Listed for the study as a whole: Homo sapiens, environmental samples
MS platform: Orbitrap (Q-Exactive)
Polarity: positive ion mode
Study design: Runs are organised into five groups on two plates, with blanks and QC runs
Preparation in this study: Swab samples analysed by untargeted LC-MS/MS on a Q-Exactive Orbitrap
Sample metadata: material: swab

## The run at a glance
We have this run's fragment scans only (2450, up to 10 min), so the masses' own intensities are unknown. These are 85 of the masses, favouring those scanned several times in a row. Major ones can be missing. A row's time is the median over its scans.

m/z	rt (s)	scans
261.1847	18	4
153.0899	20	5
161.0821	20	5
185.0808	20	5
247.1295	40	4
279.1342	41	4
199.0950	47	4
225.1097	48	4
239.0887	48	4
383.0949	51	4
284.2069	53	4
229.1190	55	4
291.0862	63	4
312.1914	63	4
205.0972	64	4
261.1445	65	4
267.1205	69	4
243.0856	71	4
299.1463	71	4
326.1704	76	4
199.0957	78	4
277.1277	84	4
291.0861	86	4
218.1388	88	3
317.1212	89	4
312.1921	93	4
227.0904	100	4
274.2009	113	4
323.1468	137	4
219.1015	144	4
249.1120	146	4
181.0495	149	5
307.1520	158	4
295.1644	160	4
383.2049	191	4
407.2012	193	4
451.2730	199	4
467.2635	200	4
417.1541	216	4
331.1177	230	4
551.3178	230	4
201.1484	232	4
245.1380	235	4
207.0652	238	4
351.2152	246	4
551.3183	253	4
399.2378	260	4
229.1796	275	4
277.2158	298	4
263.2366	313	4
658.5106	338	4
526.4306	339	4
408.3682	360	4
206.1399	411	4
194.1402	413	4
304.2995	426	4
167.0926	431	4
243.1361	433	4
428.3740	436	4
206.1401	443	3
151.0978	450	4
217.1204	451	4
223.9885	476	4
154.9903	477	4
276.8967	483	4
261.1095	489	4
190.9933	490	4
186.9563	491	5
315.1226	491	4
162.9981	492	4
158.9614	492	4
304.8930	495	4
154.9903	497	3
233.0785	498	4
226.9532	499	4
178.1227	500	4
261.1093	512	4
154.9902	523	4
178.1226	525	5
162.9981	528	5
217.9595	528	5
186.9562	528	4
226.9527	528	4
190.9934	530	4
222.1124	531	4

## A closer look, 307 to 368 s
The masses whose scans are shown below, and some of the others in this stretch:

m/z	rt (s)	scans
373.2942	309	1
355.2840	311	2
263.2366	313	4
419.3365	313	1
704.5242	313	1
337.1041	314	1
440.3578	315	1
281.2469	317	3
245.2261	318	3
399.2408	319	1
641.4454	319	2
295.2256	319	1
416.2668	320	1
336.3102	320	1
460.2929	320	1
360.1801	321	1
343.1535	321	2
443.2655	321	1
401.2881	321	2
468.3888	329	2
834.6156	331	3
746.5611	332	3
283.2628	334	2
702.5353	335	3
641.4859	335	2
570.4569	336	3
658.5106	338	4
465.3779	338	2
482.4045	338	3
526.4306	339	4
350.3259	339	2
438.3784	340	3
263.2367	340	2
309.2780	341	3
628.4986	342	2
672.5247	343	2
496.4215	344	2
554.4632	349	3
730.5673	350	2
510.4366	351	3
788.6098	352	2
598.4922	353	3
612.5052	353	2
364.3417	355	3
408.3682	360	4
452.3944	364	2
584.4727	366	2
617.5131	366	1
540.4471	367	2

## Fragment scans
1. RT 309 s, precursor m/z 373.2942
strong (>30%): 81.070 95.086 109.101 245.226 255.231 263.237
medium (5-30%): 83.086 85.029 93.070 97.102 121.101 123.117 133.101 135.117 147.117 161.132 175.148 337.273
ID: Tentatively the lipid MG 18:1;O (C21H40O5, [M+H]+).
Peak formulas, by exact mass:
  81.070 C6H9+
  83.086 C6H11+
  85.029 C4H5O2+
  93.070 C7H9+
  95.086 C7H11+
  97.102 C7H13+
  109.101 C8H13+
  121.101 C9H13+
  123.117 C9H15+
  133.101 C10H13+
  135.117 C10H15+
  147.117 C11H15+
  161.132 C12H17+
  175.148 C13H19+
  245.226 C18H29+
  255.231 C16H31O2+
  263.237 C18H31O+
  337.273 C21H37O3+

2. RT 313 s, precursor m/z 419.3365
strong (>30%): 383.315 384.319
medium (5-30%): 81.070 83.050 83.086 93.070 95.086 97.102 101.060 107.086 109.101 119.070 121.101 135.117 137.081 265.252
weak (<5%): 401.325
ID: [M+H]+ of C23H46O6; a weak lead is CCCCCCC(O)CCCCCCCCCCC(=O)OCC(CO)(CO)CO or something close to it.
Candidates for C23H46O6 [M+H]+, with the chance of each:
  CCCCCCC(O)CCCCCCCCCCC(=O)OCC(CO)(CO)CO: 0.32
  none of these: 0.68
Peak formulas, by exact mass:
  81.070 C6H9+
  83.050 C5H7O+
  83.086 C6H11+
  93.070 C7H9+
  95.086 C7H11+
  97.102 C7H13+
  101.060 C5H9O2+
  107.086 C8H11+
  109.101 C8H13+
  119.070 C5H11O3+
  121.101 C9H13+
  135.117 C10H15+
  137.081 C5H13O4+
  383.315 C23H43O4+
  401.325 C23H45O5+

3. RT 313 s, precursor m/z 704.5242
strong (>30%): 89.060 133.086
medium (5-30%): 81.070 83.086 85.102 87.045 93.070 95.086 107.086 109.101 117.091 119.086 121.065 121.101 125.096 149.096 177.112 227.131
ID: Low-mass fragments fit 121.101 C9H13+, 121.065 C8H9O+, 119.086 C9H11+, 117.091 C6H13O2+, 109.101 C8H13+, 107.086 C8H11+, 95.086 C7H11+, 93.070 C7H9+, 89.060 C4H9O2+, 87.045 C4H7O2+, 85.102 C6H13+, 83.086 C6H11+, 81.070 C6H9+. Commonly read as 89.060 (polyethylene glycol unit), though other structures fit. Tentative formulas, best first: C38H75NO8P+ 0.28. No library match.

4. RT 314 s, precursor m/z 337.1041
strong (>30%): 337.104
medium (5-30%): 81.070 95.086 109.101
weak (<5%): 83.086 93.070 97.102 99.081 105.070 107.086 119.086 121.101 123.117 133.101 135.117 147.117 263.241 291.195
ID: C18H18NaO5+; most likely C18H18O5 as [M+Na]+. No structure assigned.
Peak formulas, by exact mass:
  81.070 C6H9+
  83.086 C6H11+
  93.070 C7H9+
  95.086 C7H11+
  97.102 C7H13+
  99.081 C6H11O+
  105.070 C8H9+
  107.086 C8H11+
  109.101 C8H13+
  119.086 C9H11+
  121.101 C9H13+
  133.101 C10H13+
  135.117 C10H15+
  147.117 C11H15+
  337.104 precursor

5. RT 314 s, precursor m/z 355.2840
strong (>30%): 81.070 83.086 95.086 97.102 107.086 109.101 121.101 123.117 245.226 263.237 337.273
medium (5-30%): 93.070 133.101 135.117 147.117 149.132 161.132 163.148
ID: Appears at about the same time as scan 1, and the two masses fit one molecule, C21H40O5, as [M+H]+ there and [M+H-H2O]+ here. The ion is then C21H39O4+.
Peak formulas, by exact mass:
  81.070 C6H9+
  83.086 C6H11+
  93.070 C7H9+
  95.086 C7H11+
  97.102 C7H13+
  107.086 C8H11+
  109.101 C8H13+
  121.101 C9H13+
  123.117 C9H15+
  133.101 C10H13+
  135.117 C10H15+
  147.117 C11H15+
  149.132 C11H17+
  161.132 C12H17+
  163.148 C12H19+
  245.226 C18H29+
  263.237 C18H31O+
  337.273 C21H37O3+

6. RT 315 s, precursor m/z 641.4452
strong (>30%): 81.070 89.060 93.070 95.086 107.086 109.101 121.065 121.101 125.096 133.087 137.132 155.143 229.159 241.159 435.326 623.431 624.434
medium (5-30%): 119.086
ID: [M+H]+ of C32H64O12; probably CCCCCCCCCCCC(=O)OCCOCCOCCOCCOCCOCCOCCOCCOCCOCCO or a near isomer. A better scan would help confirm this.
Peak formulas, by exact mass:
  81.070 C6H9+
  89.060 C4H9O2+
  93.070 C7H9+
  95.086 C7H11+
  107.086 C8H11+
  109.101 C8H13+
  119.086 C9H11+
  121.065 C8H9O+
  121.101 C9H13+
  137.132 C10H17+
  155.143 C10H19O+
  229.159 C16H21O+
  241.159 C17H21O+

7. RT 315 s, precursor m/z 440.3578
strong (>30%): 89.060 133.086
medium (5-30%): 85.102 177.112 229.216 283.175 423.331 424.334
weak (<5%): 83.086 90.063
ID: [M+NH4]+ of C22H46O7; a weak lead is CCCCCCCCCCOCCOCCOCCOCCOCCOCCO or something close to it. Likely class: Organooxygen compounds.
Candidates for C22H46O7 [M+NH4]+, with the chance of each:
  CCCCCCCCCCOCCOCCOCCOCCOCCOCCO: 0.40
  CC(C)CCCCCCCOCCOCCOCCOCCOCCOCCO: 0.06
  none of these: 0.54
Peak formulas, by exact mass:
  83.086 C6H11+
  85.102 C6H13+
  89.060 C4H9O2+
  133.086 C6H13O3+
  177.112 C8H17O4+
  229.216 C14H29O2+
  283.175 C12H27O7+
  423.331 C22H47O7+

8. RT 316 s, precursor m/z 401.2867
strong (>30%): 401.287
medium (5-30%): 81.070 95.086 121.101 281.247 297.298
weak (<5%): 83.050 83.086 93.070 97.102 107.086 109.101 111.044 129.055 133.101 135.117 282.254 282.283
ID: Tentative composition C20H42NaO6+. Another ion of the same compound would help confirm this.
Peak formulas, by exact mass:
  81.070 C6H9+
  83.050 C5H7O+
  83.086 C6H11+
  93.070 C7H9+
  95.086 C7H11+
  97.102 C7H13+
  107.086 C8H11+
  109.101 C8H13+
  111.044 C6H7O2+
  121.101 C9H13+
  129.055 C6H9O3+
  133.101 C10H13+
  135.117 C10H15+
  281.247 C18H33O2+
  401.287 precursor

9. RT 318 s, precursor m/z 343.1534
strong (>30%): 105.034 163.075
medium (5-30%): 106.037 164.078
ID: [M+H]+ of C20H22O5; best candidate, uncertain: Di(propylene glycol) dibenzoate, CC(COCC(C)OC(=O)c1ccccc1)OC(=O)c1ccccc1.
Candidates for C20H22O5 [M+H]+, with the chance of each:
  Di(propylene glycol) dibenzoate, CC(COCC(C)OC(=O)c1ccccc1)OC(=O)c1ccccc1: 0.61
  2-(2-benzoyloxypropoxy)propyl benzoate, CC(COC(=O)c1ccccc1)OCC(C)OC(=O)c1ccccc1: 0.11
  3-(3-benzoyloxypropoxy)propyl benzoate, O=C(OCCCOCCCOC(=O)c1ccccc1)c1ccccc1: 0.10
  2-(1-benzoyloxypropan-2-yloxy)propyl benzoate, CC(COC(=O)c1ccccc1)OC(C)COC(=O)c1ccccc1: 0.09
  none of these: 0.09
Peak formulas, by exact mass:
  105.034 C7H5O+
  163.075 C10H11O2+

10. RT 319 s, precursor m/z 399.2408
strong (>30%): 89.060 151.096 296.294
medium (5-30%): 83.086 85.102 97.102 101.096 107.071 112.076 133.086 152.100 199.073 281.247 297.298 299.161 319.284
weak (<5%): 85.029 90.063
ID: [M+H]+ of C18H38O7S; a weak lead is 2-[2-(2-dodecoxyethoxy)ethoxy]ethyl hydrogen sulfate, CCCCCCCCCCCCOCCOCCOCCOS(=O)(=O)O or something close to it.
Peak formulas, by exact mass:
  83.086 C6H11+
  85.029 C4H5O2+
  85.102 C6H13+
  89.060 C4H9O2+
  97.102 C7H13+
  101.096 C6H13O+
  107.071 C4H11O3+
  133.086 C6H13O3+
  151.096 C6H15O4+
  319.284 C18H39O4+

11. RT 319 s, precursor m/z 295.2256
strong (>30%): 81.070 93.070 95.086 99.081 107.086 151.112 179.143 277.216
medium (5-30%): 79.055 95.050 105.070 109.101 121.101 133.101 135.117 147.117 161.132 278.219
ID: Tentatively the lipid FA 18:3;O (C18H30O3, [M+H]+).
Peak formulas, by exact mass:
  79.055 C6H7+
  81.070 C6H9+
  93.070 C7H9+
  95.050 C6H7O+
  95.086 C7H11+
  99.081 C6H11O+
  105.070 C8H9+
  107.086 C8H11+
  109.101 C8H13+
  121.101 C9H13+
  133.101 C10H13+
  135.117 C10H15+
  147.117 C11H15+
  151.112 C10H15O+
  161.132 C12H17+
  179.143 C12H19O+
  277.216 C18H29O2+

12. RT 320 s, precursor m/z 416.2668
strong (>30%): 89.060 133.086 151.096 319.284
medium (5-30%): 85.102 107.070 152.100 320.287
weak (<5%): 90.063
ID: Elutes with scan 10, and together they fit one molecule, C18H38O7S, as [M+H]+ there and [M+NH4]+ here. [M+NH4]+ of C18H38O7S; probably 2-[2-(2-dodecoxyethoxy)ethoxy]ethyl hydrogen sulfate, CCCCCCCCCCCCOCCOCCOCCOS(=O)(=O)O or a near isomer.
Peak formulas, by exact mass:
  85.102 C6H13+
  89.060 C4H9O2+
  107.070 C4H11O3+
  133.086 C6H13O3+
  151.096 C6H15O4+
  319.284 C18H39O4+

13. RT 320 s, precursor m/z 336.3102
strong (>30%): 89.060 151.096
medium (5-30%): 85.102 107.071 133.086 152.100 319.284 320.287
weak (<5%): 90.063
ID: [M+NH4]+ of C18H38O4; probably Triethylene Glycol Monododecyl Ether, CCCCCCCCCCCCOCCOCCOCCO or a near isomer.
Peak formulas, by exact mass:
  85.102 C6H13+
  107.071 C4H11O3+
  151.096 C6H15O4+
  319.284 C18H39O4+

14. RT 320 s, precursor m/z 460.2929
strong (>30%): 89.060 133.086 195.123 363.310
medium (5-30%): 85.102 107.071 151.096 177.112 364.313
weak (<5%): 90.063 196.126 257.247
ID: [M+NH4]+ of C20H42O8S; probably CCCCCCCCCCCCOCCOCCOCCOCCOS(=O)(=O)O or a near isomer. Likely class: Organic sulfuric acids and derivatives.
Peak formulas, by exact mass:
  85.102 C6H13+
  89.060 C4H9O2+
  107.071 C4H11O3+
  133.086 C6H13O3+
  151.096 C6H15O4+
  177.112 C8H17O4+
  195.123 C8H19O5+
  257.247 C16H33O2+
  363.310 C20H43O5+

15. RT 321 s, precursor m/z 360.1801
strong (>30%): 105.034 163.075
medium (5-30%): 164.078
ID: Comes out with scan 9, and the two masses fit one molecule, C20H22O5, as [M+H]+ there and [M+NH4]+ here. [M+NH4]+ of C20H22O5; best candidate, uncertain: Di(propylene glycol) dibenzoate, CC(COCC(C)OC(=O)c1ccccc1)OC(=O)c1ccccc1. Likely class: Benzene and substituted derivatives.
Candidates for C20H22O5 [M+NH4]+, with the chance of each:
  Di(propylene glycol) dibenzoate, CC(COCC(C)OC(=O)c1ccccc1)OC(=O)c1ccccc1: 0.63
  2-(2-benzoyloxypropoxy)propyl benzoate, CC(COC(=O)c1ccccc1)OCC(C)OC(=O)c1ccccc1: 0.14
  2-(1-benzoyloxypropan-2-yloxy)propyl benzoate, CC(COC(=O)c1ccccc1)OC(C)COC(=O)c1ccccc1: 0.06
  3-(3-benzoyloxypropoxy)propyl benzoate, O=C(OCCCOCCCOC(=O)c1ccccc1)c1ccccc1: 0.04
  none of these: 0.13
Peak formulas, by exact mass:
  105.034 C7H5O+
  163.075 C10H11O2+

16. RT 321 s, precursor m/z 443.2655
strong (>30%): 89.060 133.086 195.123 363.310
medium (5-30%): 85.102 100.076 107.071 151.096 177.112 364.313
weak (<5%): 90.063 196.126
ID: Elutes with scan 14, and the two masses fit one molecule, C20H42O8S, as [M+NH4]+ there and [M+H]+ here. [M+H]+ of C20H42O8S; probably CCCCCCCCCCCCOCCOCCOCCOCCOS(=O)(=O)O or a near isomer.
Peak formulas, by exact mass:
  85.102 C6H13+
  89.060 C4H9O2+
  107.071 C4H11O3+
  133.086 C6H13O3+
  151.096 C6H15O4+
  177.112 C8H17O4+
  195.123 C8H19O5+
  363.310 C20H43O5+

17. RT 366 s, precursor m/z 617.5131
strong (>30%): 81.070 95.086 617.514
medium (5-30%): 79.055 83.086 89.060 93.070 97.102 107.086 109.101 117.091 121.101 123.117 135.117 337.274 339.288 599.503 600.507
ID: Tentative composition C39H69O5+.
Peak formulas, by exact mass:
  79.055 C6H7+
  81.070 C6H9+
  83.086 C6H11+
  93.070 C7H9+
  95.086 C7H11+
  97.102 C7H13+
  107.086 C8H11+
  109.101 C8H13+
  117.091 C6H13O2+
  121.101 C9H13+
  123.117 C9H15+
  135.117 C10H15+
  337.274 C21H37O3+
  339.288 C21H39O3+
  599.503 C39H67O4+
  617.514 precursor

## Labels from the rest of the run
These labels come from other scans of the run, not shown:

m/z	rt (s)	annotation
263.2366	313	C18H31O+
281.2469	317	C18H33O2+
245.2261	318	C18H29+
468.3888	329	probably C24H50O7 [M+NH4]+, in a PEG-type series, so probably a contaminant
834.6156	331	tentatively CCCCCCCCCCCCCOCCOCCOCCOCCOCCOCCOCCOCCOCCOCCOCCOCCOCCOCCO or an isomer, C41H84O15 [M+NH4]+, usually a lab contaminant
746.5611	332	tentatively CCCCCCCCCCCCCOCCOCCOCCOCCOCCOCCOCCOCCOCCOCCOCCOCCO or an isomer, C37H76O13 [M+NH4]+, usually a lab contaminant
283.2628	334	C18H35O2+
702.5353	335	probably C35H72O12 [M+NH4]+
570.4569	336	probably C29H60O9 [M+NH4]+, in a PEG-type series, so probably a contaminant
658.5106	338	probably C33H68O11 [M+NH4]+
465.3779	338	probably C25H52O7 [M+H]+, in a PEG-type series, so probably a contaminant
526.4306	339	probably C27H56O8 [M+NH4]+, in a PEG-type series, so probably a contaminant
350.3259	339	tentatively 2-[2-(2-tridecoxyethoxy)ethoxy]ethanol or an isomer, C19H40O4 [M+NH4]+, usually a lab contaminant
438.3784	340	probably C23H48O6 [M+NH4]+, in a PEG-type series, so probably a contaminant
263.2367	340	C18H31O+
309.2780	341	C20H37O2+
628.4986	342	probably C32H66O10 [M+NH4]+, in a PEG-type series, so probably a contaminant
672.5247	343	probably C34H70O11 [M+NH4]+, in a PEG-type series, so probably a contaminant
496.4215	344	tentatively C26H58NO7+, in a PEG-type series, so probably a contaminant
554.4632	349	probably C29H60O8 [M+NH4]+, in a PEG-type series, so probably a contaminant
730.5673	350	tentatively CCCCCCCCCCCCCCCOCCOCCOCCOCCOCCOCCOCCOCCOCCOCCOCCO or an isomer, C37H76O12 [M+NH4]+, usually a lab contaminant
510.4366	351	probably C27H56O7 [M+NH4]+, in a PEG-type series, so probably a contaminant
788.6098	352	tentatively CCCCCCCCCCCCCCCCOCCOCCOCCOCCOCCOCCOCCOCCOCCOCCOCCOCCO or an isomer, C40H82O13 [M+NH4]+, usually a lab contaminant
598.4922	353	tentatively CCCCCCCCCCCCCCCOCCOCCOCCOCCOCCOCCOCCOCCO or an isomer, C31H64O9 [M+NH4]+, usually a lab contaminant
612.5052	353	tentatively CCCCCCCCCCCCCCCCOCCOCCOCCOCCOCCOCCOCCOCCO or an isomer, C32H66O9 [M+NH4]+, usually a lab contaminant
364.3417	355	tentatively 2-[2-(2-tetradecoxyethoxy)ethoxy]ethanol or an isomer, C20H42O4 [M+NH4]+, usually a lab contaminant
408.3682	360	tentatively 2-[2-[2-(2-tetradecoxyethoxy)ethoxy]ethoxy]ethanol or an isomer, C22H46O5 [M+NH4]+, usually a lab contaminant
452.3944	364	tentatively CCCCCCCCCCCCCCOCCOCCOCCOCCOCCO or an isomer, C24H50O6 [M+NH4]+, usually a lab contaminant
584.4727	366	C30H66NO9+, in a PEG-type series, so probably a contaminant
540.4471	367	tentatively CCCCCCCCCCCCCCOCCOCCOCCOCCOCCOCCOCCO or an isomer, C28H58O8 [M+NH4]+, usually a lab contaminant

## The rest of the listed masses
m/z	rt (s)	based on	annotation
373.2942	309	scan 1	tentatively MG 18:1;O, C21H40O5 [M+H]+
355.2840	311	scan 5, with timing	probably [M+H-H2O]+ of the molecule that gives 373.2942 (tentatively MG 18:1;O)
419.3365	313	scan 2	tentatively CCCCCCC(O)CCCCCCCCCCC(=O)OCC(CO)(CO)CO or an isomer, C23H46O6 [M+H]+
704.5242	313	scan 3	unknown
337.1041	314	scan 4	probably C18H18O5 [M+Na]+
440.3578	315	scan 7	tentatively CCCCCCCCCCOCCOCCOCCOCCOCCOCCO or an isomer, C22H46O7 [M+NH4]+, usually a lab contaminant
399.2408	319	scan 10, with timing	probably [M+H]+ of the molecule that gives 416.2668 (C18H38O7S), usually a lab contaminant
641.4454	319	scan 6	likely CCCCCCCCCCCC(=O)OCCOCCOCCOCCOCCOCCOCCOCCOCCOCCO or an isomer, C32H64O12 [M+H]+, usually a lab contaminant
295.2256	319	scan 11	tentatively FA 18:3;O, C18H30O3 [M+H]+
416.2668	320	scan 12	likely 2-[2-(2-dodecoxyethoxy)ethoxy]ethyl hydrogen sulfate or an isomer, C18H38O7S [M+NH4]+, usually a lab contaminant
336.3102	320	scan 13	likely Triethylene Glycol Monododecyl Ether or an isomer, C18H38O4 [M+NH4]+, usually a lab contaminant
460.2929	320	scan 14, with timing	probably [M+NH4]+ of the molecule that gives 443.2655 (likely CCCCCCCCCCCCOCCOCCOCCOCCOS(=O)(=O)O or an isomer), usually a lab contaminant
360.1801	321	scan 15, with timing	probably [M+NH4]+ of the molecule that gives 343.1535 (tentatively Di(propylene glycol) dibenzoate), usually a lab contaminant
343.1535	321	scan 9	tentatively Di(propylene glycol) dibenzoate, C20H22O5 [M+H]+, usually a lab contaminant
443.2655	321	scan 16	likely CCCCCCCCCCCCOCCOCCOCCOCCOS(=O)(=O)O or an isomer, C20H42O8S [M+H]+, usually a lab contaminant
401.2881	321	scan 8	tentatively C20H42NaO6+
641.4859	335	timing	probably [M+H]+ of the molecule that gives 658.5106 (C33H68O11)
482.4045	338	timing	probably [M+NH4]+ of the molecule that gives 465.3779 (C25H52O7), in a PEG-type series, so probably a contaminant
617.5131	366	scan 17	tentatively C39H69O5+

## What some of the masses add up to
- At 309 s, 2 masses probably come from one molecule, tentatively MG 18:1;O (C21H40O5): 373.2942 [M+H]+ and 355.2840 [M+H-H2O]+.
- At 320 s, 2 masses probably come from one molecule, likely 2-[2-(2-dodecoxyethoxy)ethoxy]ethyl hydrogen sulfate or an isomer (C18H38O7S), usually a lab contaminant: 416.2668 [M+NH4]+ and 399.2408 [M+H]+.
- At 321 s, 2 masses probably come from one molecule, tentatively Di(propylene glycol) dibenzoate (C20H22O5), usually a lab contaminant: 343.1535 [M+H]+ and 360.1801 [M+NH4]+.
- At 321 s, 2 masses probably come from one molecule, likely CCCCCCCCCCCCOCCOCCOCCOCCOS(=O)(=O)O or an isomer (C20H42O8S), usually a lab contaminant: 443.2655 [M+H]+ and 460.2929 [M+NH4]+.
- At 338 s, 2 masses probably come from one molecule, C33H68O11: 658.5106 [M+NH4]+ and 641.4859 [M+H]+.
- At 338 s, 2 masses probably come from one molecule, C25H52O7, in a PEG-type series, so probably a contaminant: 465.3779 [M+H]+ and 482.4045 [M+NH4]+.